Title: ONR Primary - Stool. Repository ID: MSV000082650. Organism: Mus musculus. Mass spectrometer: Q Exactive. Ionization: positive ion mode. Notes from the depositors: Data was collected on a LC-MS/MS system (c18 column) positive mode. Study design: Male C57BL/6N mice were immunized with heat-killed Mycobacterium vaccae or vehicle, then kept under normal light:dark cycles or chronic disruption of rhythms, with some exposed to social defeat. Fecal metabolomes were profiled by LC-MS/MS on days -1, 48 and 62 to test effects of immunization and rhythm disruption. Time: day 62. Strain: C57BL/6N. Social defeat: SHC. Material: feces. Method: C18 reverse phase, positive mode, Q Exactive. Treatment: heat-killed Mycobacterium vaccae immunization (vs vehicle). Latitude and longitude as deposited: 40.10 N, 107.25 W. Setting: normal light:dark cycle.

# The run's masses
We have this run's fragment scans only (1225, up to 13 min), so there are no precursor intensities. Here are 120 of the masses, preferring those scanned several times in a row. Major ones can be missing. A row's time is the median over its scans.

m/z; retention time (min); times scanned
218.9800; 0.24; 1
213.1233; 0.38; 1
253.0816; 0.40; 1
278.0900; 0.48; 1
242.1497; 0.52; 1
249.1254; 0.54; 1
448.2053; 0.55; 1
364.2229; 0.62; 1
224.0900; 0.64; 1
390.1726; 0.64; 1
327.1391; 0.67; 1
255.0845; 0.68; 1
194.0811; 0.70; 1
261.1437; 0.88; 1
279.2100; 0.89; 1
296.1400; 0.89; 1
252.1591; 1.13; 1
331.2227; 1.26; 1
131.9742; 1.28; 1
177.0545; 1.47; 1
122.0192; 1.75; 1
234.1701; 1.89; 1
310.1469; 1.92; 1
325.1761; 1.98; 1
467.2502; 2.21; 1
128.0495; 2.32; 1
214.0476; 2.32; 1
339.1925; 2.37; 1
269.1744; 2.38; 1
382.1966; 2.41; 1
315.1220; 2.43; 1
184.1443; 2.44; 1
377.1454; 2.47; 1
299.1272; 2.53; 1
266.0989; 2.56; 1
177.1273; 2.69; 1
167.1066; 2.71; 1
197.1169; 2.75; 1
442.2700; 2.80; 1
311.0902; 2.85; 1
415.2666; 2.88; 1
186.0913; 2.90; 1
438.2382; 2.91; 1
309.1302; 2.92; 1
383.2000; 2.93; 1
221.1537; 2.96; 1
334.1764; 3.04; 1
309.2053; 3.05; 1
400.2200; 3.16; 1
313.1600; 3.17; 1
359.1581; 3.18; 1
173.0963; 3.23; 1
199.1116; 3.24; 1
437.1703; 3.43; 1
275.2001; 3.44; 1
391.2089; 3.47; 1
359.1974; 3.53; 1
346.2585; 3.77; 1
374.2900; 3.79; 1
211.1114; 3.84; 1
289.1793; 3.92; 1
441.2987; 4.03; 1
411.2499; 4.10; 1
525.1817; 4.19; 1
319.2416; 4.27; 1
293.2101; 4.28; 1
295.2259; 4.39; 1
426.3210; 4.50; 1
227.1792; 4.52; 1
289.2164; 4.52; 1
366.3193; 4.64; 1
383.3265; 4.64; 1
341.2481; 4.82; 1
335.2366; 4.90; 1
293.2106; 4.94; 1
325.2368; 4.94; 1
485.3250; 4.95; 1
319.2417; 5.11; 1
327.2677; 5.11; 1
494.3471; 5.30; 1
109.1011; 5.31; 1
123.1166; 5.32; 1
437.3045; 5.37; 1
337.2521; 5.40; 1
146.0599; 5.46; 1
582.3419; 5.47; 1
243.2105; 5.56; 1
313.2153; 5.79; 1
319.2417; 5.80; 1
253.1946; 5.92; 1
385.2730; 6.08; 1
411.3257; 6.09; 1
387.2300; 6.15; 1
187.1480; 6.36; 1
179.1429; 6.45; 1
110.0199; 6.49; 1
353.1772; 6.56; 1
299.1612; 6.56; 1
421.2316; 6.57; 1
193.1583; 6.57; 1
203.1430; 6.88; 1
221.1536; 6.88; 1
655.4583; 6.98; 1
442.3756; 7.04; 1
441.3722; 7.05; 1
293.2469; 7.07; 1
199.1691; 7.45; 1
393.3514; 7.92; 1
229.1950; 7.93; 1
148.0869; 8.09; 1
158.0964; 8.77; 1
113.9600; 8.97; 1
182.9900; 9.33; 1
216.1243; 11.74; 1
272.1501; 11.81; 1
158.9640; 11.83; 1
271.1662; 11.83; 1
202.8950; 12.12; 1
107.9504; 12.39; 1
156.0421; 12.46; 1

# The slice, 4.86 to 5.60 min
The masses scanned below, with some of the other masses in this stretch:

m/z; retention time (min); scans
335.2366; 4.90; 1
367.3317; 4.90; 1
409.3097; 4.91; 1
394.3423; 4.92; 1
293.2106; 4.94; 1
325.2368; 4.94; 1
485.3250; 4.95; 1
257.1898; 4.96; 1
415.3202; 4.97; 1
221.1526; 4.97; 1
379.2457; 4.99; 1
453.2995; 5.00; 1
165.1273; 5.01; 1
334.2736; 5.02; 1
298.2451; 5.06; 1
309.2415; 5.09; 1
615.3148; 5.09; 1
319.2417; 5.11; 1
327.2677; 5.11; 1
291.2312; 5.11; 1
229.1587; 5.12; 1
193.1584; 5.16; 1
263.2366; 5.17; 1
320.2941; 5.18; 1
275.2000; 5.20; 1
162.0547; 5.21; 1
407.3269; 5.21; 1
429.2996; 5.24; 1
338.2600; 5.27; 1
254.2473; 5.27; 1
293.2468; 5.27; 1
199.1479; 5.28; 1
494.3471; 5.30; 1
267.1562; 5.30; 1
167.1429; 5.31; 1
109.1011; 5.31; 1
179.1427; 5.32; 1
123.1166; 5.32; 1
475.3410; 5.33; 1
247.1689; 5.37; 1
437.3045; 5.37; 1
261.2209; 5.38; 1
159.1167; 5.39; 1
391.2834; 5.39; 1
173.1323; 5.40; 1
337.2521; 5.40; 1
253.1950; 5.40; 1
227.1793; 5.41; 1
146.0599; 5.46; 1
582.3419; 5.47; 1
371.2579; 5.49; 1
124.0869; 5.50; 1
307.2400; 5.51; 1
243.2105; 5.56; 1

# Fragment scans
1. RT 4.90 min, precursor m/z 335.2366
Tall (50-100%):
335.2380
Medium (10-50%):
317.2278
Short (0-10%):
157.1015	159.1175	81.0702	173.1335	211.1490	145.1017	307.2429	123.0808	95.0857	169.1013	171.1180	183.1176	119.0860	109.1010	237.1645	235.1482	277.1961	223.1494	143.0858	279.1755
Composition C24H31O+; not identified further.
Annotated peaks:
  335.2380 = precursor
  317.2278 = C24H29+ (H2O lost)
  307.2429 = C23H31+ (CO lost)
  279.1755 = C20H23O+ (C4H8 lost)
  277.1961 = C21H25+ (C3H6O lost)
  237.1645 = C18H21+ (C6H10O lost)
  235.1482 = C18H19+
  211.1490 = C16H19+
  183.1176 = C14H15+
  169.1013 = C13H13+
  159.1175 = C12H15+
  157.1015 = C12H13+
  145.1017 = C11H13+
  143.0858 = C11H11+
  123.0808 = C8H11O+
  119.0860 = C9H11+
  109.1010 = C8H13+
  95.0857 = C7H11+
  81.0702 = C6H9+

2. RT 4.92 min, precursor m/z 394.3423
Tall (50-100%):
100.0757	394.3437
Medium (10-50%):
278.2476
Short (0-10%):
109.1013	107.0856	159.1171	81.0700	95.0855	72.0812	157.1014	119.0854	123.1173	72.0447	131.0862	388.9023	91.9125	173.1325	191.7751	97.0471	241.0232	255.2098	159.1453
Ion C23H44N3O2+, likely [M+H]+ of C23H43N3O2; structure open.
Structure candidates for C23H43N3O2 [M+H]+, most likely first:
  CCCCCC=CCC=CCCCC(=O)NCCCCNCCCNC(C)=O (in silico) (14%)
  something else (86%)
Annotated peaks:
  394.3437 = precursor
  278.2476 = C18H32NO+
  159.1171 = C12H15+
  109.1013 = C8H13+
  107.0856 = C8H11+
  100.0757 = C5H10NO+
  95.0855 = C7H11+
  81.0700 = C6H9+
  72.0812 = C4H10N+

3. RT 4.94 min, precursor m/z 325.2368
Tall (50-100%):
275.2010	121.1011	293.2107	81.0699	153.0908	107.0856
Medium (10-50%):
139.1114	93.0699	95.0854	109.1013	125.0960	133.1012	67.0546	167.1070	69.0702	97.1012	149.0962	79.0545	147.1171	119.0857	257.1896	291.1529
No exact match. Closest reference: FA 18:2;O3 ([M+H-H2O]+ 311.2217), shifted by +14.0157 (+CH2). That gives C19H33O4+. Treat the relationship as a lead only.
Annotated peaks:
  293.2107 = C18H29O3+ (CH4O lost)
  275.2010 = C18H27O2+
  257.1896 = C18H25O+
  149.0962 = C10H13O+
  147.1171 = C11H15+
  139.1114 = C9H15O+
  133.1012 = C10H13+
  125.0960 = C8H13O+
  121.1011 = C9H13+
  119.0857 = C9H11+
  109.1013 = C8H13+
  107.0856 = C8H11+
  97.1012 = C7H13+
  95.0854 = C7H11+
  93.0699 = C7H9+
  81.0699 = C6H9+
  79.0545 = C6H7+
  69.0702 = C5H9+
  67.0546 = C5H7+

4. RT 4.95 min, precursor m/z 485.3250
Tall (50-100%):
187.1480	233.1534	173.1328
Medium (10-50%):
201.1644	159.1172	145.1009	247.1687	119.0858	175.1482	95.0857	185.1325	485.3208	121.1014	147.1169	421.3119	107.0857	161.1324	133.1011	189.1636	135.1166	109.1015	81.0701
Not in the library, but it fragments like a known compound (C=C(C)C1CCC2(C(=O)O)CCC3(C)C(CCC4C5(C)CCC(=O)C(C)(C)C5C(O)CC43C)C12) offset by +13.9793 = +O -H2. Ion C30H45O5+, neutral C30H44O5. The formula is firmer than the structure.
Annotated peaks:
  485.3208 = precursor
  421.3119 = C29H41O2+ (CH2O2 + H2O lost)
  233.1534 = C15H21O2+
  201.1644 = C15H21+
  189.1636 = C14H21+
  187.1480 = C14H19+
  185.1325 = C14H17+
  175.1482 = C13H19+
  173.1328 = C13H17+
  161.1324 = C12H17+
  159.1172 = C12H15+
  147.1169 = C11H15+
  145.1009 = C11H13+
  135.1166 = C10H15+
  133.1011 = C10H13+
  121.1014 = C9H13+
  119.0858 = C9H11+
  109.1015 = C8H13+
  107.0857 = C8H11+
  95.0857 = C7H11+
  81.0701 = C6H9+

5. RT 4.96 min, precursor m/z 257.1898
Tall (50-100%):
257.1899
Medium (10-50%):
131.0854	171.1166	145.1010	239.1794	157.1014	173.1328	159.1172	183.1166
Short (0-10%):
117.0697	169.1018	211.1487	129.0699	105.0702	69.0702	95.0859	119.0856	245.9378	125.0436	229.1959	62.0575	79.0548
Composition C18H25O+; not identified further.
Annotated peaks:
  257.1899 = precursor
  239.1794 = C18H23+ (H2O lost)
  229.1959 = C17H25+ (CO lost)
  211.1487 = C16H19+ (C2H6O lost)
  183.1166 = C14H15+ (C4H10O lost)
  173.1328 = C13H17+ (C5H8O lost)
  171.1166 = C13H15+ (C5H10O lost)
  169.1018 = C13H13+ (C5H12O lost)
  159.1172 = C12H15+ (C6H10O lost)
  157.1014 = C12H13+
  145.1010 = C11H13+
  131.0854 = C10H11+
  129.0699 = C10H9+
  119.0856 = C9H11+
  117.0697 = C9H9+
  105.0702 = C8H9+
  95.0859 = C7H11+
  79.0548 = C6H7+
  69.0702 = C5H9+

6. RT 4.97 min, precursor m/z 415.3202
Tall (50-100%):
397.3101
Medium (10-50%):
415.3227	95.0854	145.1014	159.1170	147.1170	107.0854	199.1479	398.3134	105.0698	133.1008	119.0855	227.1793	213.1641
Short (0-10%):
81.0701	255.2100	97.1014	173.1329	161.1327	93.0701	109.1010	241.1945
C27H46O5, seen as [M+H-2H2O]+. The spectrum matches trihydroxycholestanoic acid, CC(CCCC(C)C1CCC2C3C(O)CC4CC(O)CCC4(C)C3CC(O)C12C)C(=O)O (MSI level 2).
Annotated peaks:
  415.3227 = precursor
  397.3101 = C27H41O2+ (H2O lost)
  255.2100 = C19H27+
  241.1945 = C18H25+
  227.1793 = C17H23+
  213.1641 = C16H21+
  199.1479 = C15H19+
  173.1329 = C13H17+
  161.1327 = C12H17+
  159.1170 = C12H15+
  147.1170 = C11H15+
  145.1014 = C11H13+
  133.1008 = C10H13+
  119.0855 = C9H11+
  109.1010 = C8H13+
  107.0854 = C8H11+
  105.0698 = C8H9+
  95.0854 = C7H11+

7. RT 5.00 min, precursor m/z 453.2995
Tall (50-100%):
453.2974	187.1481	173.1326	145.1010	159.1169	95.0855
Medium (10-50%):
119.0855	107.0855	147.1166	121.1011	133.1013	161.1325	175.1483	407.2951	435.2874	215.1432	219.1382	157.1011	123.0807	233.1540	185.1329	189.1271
Composition C29H41O4+; not identified further.
Annotated peaks:
  453.2974 = precursor
  435.2874 = C29H39O3+ (H2O lost)
  407.2951 = C28H39O2+ (CH2O2 lost)
  233.1540 = C15H21O2+
  219.1382 = C14H19O2+
  215.1432 = C15H19O+
  189.1271 = C13H17O+
  187.1481 = C14H19+
  185.1329 = C14H17+
  175.1483 = C13H19+
  173.1326 = C13H17+
  161.1325 = C12H17+
  159.1169 = C12H15+
  157.1011 = C12H13+
  147.1166 = C11H15+
  145.1010 = C11H13+
  133.1013 = C10H13+
  123.0807 = C8H11O+
  121.1011 = C9H13+
  119.0855 = C9H11+
  107.0855 = C8H11+
  95.0855 = C7H11+

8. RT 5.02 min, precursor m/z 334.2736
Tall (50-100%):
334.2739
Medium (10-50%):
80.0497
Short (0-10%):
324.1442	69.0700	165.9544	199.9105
Composition C21H36NO2+; not identified further.
Annotated peaks:
  334.2739 = precursor
  80.0497 = C5H6N+
  69.0700 = C5H9+

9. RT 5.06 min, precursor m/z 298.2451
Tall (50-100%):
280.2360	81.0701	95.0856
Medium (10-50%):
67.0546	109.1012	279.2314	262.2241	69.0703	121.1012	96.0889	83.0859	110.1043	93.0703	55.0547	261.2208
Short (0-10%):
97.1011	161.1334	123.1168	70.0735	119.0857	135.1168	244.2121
Composition C18H33O3+; not identified further. The selected precursor is its M+1 isotope peak.

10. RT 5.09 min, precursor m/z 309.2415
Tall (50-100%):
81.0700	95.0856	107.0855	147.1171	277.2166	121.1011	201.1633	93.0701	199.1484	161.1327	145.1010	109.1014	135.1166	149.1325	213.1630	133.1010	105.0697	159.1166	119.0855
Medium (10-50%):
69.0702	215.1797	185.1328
Composition C19H33O3+; not identified further.
Annotated peaks:
  277.2166 = C18H29O2+ (CH4O lost)
  215.1797 = C16H23+
  213.1630 = C16H21+
  161.1327 = C12H17+
  159.1166 = C12H15+
  149.1325 = C11H17+
  147.1171 = C11H15+
  145.1010 = C11H13+
  135.1166 = C10H15+
  133.1010 = C10H13+
  121.1011 = C9H13+
  119.0855 = C9H11+
  109.1014 = C8H13+
  107.0855 = C8H11+
  105.0697 = C8H9+
  95.0856 = C7H11+
  93.0701 = C7H9+
  81.0700 = C6H9+
  69.0702 = C5H9+

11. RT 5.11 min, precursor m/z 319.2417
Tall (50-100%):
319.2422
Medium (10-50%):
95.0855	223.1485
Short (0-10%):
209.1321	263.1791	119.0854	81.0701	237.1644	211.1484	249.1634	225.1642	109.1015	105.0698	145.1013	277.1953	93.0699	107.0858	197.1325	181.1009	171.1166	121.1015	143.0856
Composition C24H31+; not identified further.
Annotated peaks:
  319.2422 = precursor
  277.1953 = C21H25+ (C3H6 lost)
  263.1791 = C20H23+ (C4H8 lost)
  249.1634 = C19H21+ (C5H10 lost)
  237.1644 = C18H21+ (C6H10 lost)
  225.1642 = C17H21+ (C7H10 lost)
  223.1485 = C17H19+ (C7H12 lost)
  211.1484 = C16H19+
  209.1321 = C16H17+
  197.1325 = C15H17+
  181.1009 = C14H13+
  171.1166 = C13H15+
  145.1013 = C11H13+
  143.0856 = C11H11+
  121.1015 = C9H13+
  119.0854 = C9H11+
  109.1015 = C8H13+
  107.0858 = C8H11+
  105.0698 = C8H9+
  95.0855 = C7H11+
  93.0699 = C7H9+
  81.0701 = C6H9+

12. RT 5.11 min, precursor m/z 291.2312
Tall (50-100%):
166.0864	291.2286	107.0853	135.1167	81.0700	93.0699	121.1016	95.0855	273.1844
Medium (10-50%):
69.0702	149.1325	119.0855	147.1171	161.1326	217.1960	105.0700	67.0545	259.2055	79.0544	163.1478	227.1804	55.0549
Composition C19H31O2+; not identified further.
Annotated peaks:
  291.2286 = precursor
  259.2055 = C18H27O+ (CH4O lost)
  227.1804 = C17H23+
  217.1960 = C16H25+ (C3H6O2 lost)
  163.1478 = C12H19+
  161.1326 = C12H17+
  149.1325 = C11H17+
  147.1171 = C11H15+
  135.1167 = C10H15+
  121.1016 = C9H13+
  119.0855 = C9H11+
  107.0853 = C8H11+
  105.0700 = C8H9+
  95.0855 = C7H11+
  93.0699 = C7H9+
  81.0700 = C6H9+
  79.0544 = C6H7+
  69.0702 = C5H9+
  67.0545 = C5H7+
  55.0549 = C4H7+

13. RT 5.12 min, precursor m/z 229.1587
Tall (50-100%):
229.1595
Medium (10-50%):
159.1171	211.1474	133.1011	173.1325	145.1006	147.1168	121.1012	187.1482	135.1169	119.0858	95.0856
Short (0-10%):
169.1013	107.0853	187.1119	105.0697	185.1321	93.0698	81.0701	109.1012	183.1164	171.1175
Composition C16H21O+; not identified further.
Annotated peaks:
  229.1595 = precursor
  211.1474 = C16H19+ (H2O lost)
  187.1482 = C14H19+ (C2H2O lost)
  187.1119 = C13H15O+ (C3H6 lost)
  185.1321 = C14H17+ (C2H4O lost)
  183.1164 = C14H15+ (C2H6O lost)
  173.1325 = C13H17+ (C3H4O lost)
  171.1175 = C13H15+ (C3H6O lost)
  169.1013 = C13H13+ (C3H8O lost)
  159.1171 = C12H15+ (C4H6O lost)
  147.1168 = C11H15+ (C5H6O lost)
  145.1006 = C11H13+ (C5H8O lost)
  135.1169 = C10H15+ (C6H6O lost)
  133.1011 = C10H13+ (C6H8O lost)
  121.1012 = C9H13+
  119.0858 = C9H11+
  109.1012 = C8H13+
  107.0853 = C8H11+
  105.0697 = C8H9+
  95.0856 = C7H11+
  93.0698 = C7H9+
  81.0701 = C6H9+

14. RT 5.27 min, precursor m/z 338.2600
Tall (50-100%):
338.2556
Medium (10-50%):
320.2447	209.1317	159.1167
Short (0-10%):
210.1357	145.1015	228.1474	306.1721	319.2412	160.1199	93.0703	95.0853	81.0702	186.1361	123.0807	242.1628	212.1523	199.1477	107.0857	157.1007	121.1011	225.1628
Small ions: 159.1167 C12H15+, 157.1007 C12H13+, 145.1015 C11H13+, 123.0807 C8H11O+, 121.1011 C9H13+, 107.0857 C8H11+, 95.0853 C7H11+, 93.0703 C7H9+, 81.0702 C6H9+. No confident formula. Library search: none.

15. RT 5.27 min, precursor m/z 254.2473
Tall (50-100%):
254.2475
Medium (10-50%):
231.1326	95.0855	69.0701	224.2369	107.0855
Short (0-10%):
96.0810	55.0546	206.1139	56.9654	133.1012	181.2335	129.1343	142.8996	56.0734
Composition C16H32NO+; not identified further. This scan alone may not settle the call.

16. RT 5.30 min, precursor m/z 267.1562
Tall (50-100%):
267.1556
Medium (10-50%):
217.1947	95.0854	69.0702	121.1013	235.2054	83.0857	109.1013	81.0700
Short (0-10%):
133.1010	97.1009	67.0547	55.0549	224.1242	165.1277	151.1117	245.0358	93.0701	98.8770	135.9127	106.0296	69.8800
Small ions: 109.1013 C8H13+, 97.1009 C7H13+, 95.0854 C7H11+, 83.0857 C6H11+, 81.0700 C6H9+, 69.0702 C5H9+, 67.0547 C5H7+, 55.0549 C4H7+. No confident formula. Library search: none.

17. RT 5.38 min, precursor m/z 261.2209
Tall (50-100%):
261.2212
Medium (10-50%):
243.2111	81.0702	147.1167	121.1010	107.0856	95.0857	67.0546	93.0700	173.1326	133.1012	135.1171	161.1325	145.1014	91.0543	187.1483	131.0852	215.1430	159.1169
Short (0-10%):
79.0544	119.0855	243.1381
Composition C18H29O+; not identified further. Class: Fatty Acyls.
Annotated peaks:
  261.2212 = precursor
  243.2111 = C18H27+ (H2O lost)
  187.1483 = C14H19+ (C4H10O lost)
  173.1326 = C13H17+ (C5H12O lost)
  161.1325 = C12H17+
  159.1169 = C12H15+
  147.1167 = C11H15+
  145.1014 = C11H13+
  135.1171 = C10H15+
  133.1012 = C10H13+
  131.0852 = C10H11+
  121.1010 = C9H13+
  119.0855 = C9H11+
  107.0856 = C8H11+
  95.0857 = C7H11+
  93.0700 = C7H9+
  91.0543 = C7H7+
  81.0702 = C6H9+
  79.0544 = C6H7+
  67.0546 = C5H7+

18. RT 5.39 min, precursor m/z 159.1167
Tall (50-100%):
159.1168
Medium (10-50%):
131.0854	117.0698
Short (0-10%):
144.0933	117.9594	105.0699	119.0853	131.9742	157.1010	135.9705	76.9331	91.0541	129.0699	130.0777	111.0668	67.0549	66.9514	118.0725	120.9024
Composition C12H15+; not identified further.
Annotated peaks:
  159.1168 = precursor
  144.0933 = C11H12+•
  131.0854 = C10H11+ (C2H4 lost)
  129.0699 = C10H9+ (C2H6 lost)
  119.0853 = C9H11+ (C3H4 lost)
  117.0698 = C9H9+ (C3H6 lost)
  105.0699 = C8H9+ (C4H6 lost)
  91.0541 = C7H7+ (C5H8 lost)

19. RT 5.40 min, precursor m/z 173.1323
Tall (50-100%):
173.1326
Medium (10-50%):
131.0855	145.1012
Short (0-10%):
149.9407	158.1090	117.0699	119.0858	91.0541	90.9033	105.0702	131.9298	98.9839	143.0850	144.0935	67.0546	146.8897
Composition C13H17+; not identified further.
Annotated peaks:
  173.1326 = precursor
  158.1090 = C12H14+•
  145.1012 = C11H13+ (C2H4 lost)
  131.0855 = C10H11+ (C3H6 lost)
  119.0858 = C9H11+ (C4H6 lost)
  117.0699 = C9H9+ (C4H8 lost)
  91.0541 = C7H7+ (C6H10 lost)

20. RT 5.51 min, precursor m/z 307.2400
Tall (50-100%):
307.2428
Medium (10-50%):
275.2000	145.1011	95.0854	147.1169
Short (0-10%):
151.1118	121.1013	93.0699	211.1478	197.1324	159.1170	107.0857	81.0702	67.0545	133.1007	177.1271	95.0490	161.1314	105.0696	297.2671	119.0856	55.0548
Tentative composition C23H31+. Another ion of the same compound would help confirm this.
Annotated peaks:
  307.2428 = precursor
  211.1478 = C16H19+ (C7H12 lost)
  197.1324 = C15H17+
  159.1170 = C12H15+
  147.1169 = C11H15+
  145.1011 = C11H13+
  133.1007 = C10H13+
  121.1013 = C9H13+
  119.0856 = C9H11+
  107.0857 = C8H11+
  105.0696 = C8H9+
  95.0854 = C7H11+
  93.0699 = C7H9+
  81.0702 = C6H9+
  67.0545 = C5H7+
  55.0548 = C4H7+

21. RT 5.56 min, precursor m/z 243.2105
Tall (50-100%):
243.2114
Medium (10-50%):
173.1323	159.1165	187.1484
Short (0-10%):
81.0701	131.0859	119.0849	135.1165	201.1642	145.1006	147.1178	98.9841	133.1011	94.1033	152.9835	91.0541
Composition C18H27+; not identified further.
Structure candidates for C18H28O [M+H-H2O]+, most likely first:
  CCC=CCC=CCC=CC=CC(O)CC=CCC (in silico) (4%)
  CCC=CCC=CC=CC(O)CC=CCC=CCC (in silico) (3%)
  CCC=CCC=CCC=CCC=CC=CC(O)CC (in silico) (3%)
  something else (90%)
Annotated peaks:
  243.2114 = precursor
  201.1642 = C15H21+ (C3H6 lost)
  187.1484 = C14H19+ (C4H8 lost)
  173.1323 = C13H17+ (C5H10 lost)
  159.1165 = C12H15+ (C6H12 lost)
  145.1006 = C11H13+ (C7H14 lost)
  135.1165 = C10H15+
  133.1011 = C10H13+
  131.0859 = C10H11+
  119.0849 = C9H11+
  91.0541 = C7H7+
  81.0701 = C6H9+

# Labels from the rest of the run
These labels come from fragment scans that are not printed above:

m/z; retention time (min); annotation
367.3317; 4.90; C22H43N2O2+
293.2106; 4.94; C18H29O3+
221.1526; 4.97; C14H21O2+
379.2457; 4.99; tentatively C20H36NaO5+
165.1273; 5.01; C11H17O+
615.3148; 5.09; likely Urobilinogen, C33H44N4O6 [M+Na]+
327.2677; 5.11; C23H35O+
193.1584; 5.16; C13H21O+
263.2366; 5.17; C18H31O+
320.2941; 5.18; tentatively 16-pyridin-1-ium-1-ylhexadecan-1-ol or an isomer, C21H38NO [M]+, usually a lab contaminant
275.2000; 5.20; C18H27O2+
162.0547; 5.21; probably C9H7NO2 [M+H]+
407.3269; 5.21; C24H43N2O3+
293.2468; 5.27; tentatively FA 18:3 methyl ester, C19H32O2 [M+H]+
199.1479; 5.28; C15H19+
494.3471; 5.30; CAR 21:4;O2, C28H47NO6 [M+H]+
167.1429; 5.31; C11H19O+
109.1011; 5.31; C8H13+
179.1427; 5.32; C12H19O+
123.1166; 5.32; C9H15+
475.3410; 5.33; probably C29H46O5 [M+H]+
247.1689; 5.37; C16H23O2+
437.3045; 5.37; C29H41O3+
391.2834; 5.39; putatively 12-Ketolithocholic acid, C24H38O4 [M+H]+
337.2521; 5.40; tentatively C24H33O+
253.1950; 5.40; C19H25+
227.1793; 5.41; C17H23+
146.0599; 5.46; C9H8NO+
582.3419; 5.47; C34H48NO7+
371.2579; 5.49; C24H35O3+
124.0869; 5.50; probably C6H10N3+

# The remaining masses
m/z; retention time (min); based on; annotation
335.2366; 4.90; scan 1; C24H31O+
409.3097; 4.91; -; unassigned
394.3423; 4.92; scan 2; probably C23H43N3O2 [M+H]+
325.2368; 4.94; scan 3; C19H33O4+
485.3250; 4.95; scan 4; C30H45O5+
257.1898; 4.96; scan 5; C18H25O+
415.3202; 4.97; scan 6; putatively trihydroxycholestanoic acid, C27H46O5 [M+H-2H2O]+
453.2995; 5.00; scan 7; C29H41O4+
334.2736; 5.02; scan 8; C21H36NO2+
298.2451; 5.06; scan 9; perhaps an isotope peak of C18H33O3+
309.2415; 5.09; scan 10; C19H33O3+
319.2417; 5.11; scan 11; C24H31+
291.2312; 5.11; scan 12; C19H31O2+
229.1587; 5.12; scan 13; C16H21O+
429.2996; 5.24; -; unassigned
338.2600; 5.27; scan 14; unassigned
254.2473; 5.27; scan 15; probably C16H32NO+
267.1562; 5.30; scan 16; unassigned
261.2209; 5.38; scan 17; C18H29O+
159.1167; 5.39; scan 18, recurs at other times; C12H15+ (perhaps background, or a peak's tail)
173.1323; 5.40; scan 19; C13H17+
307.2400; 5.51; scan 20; tentatively C23H31+
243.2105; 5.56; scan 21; C18H27+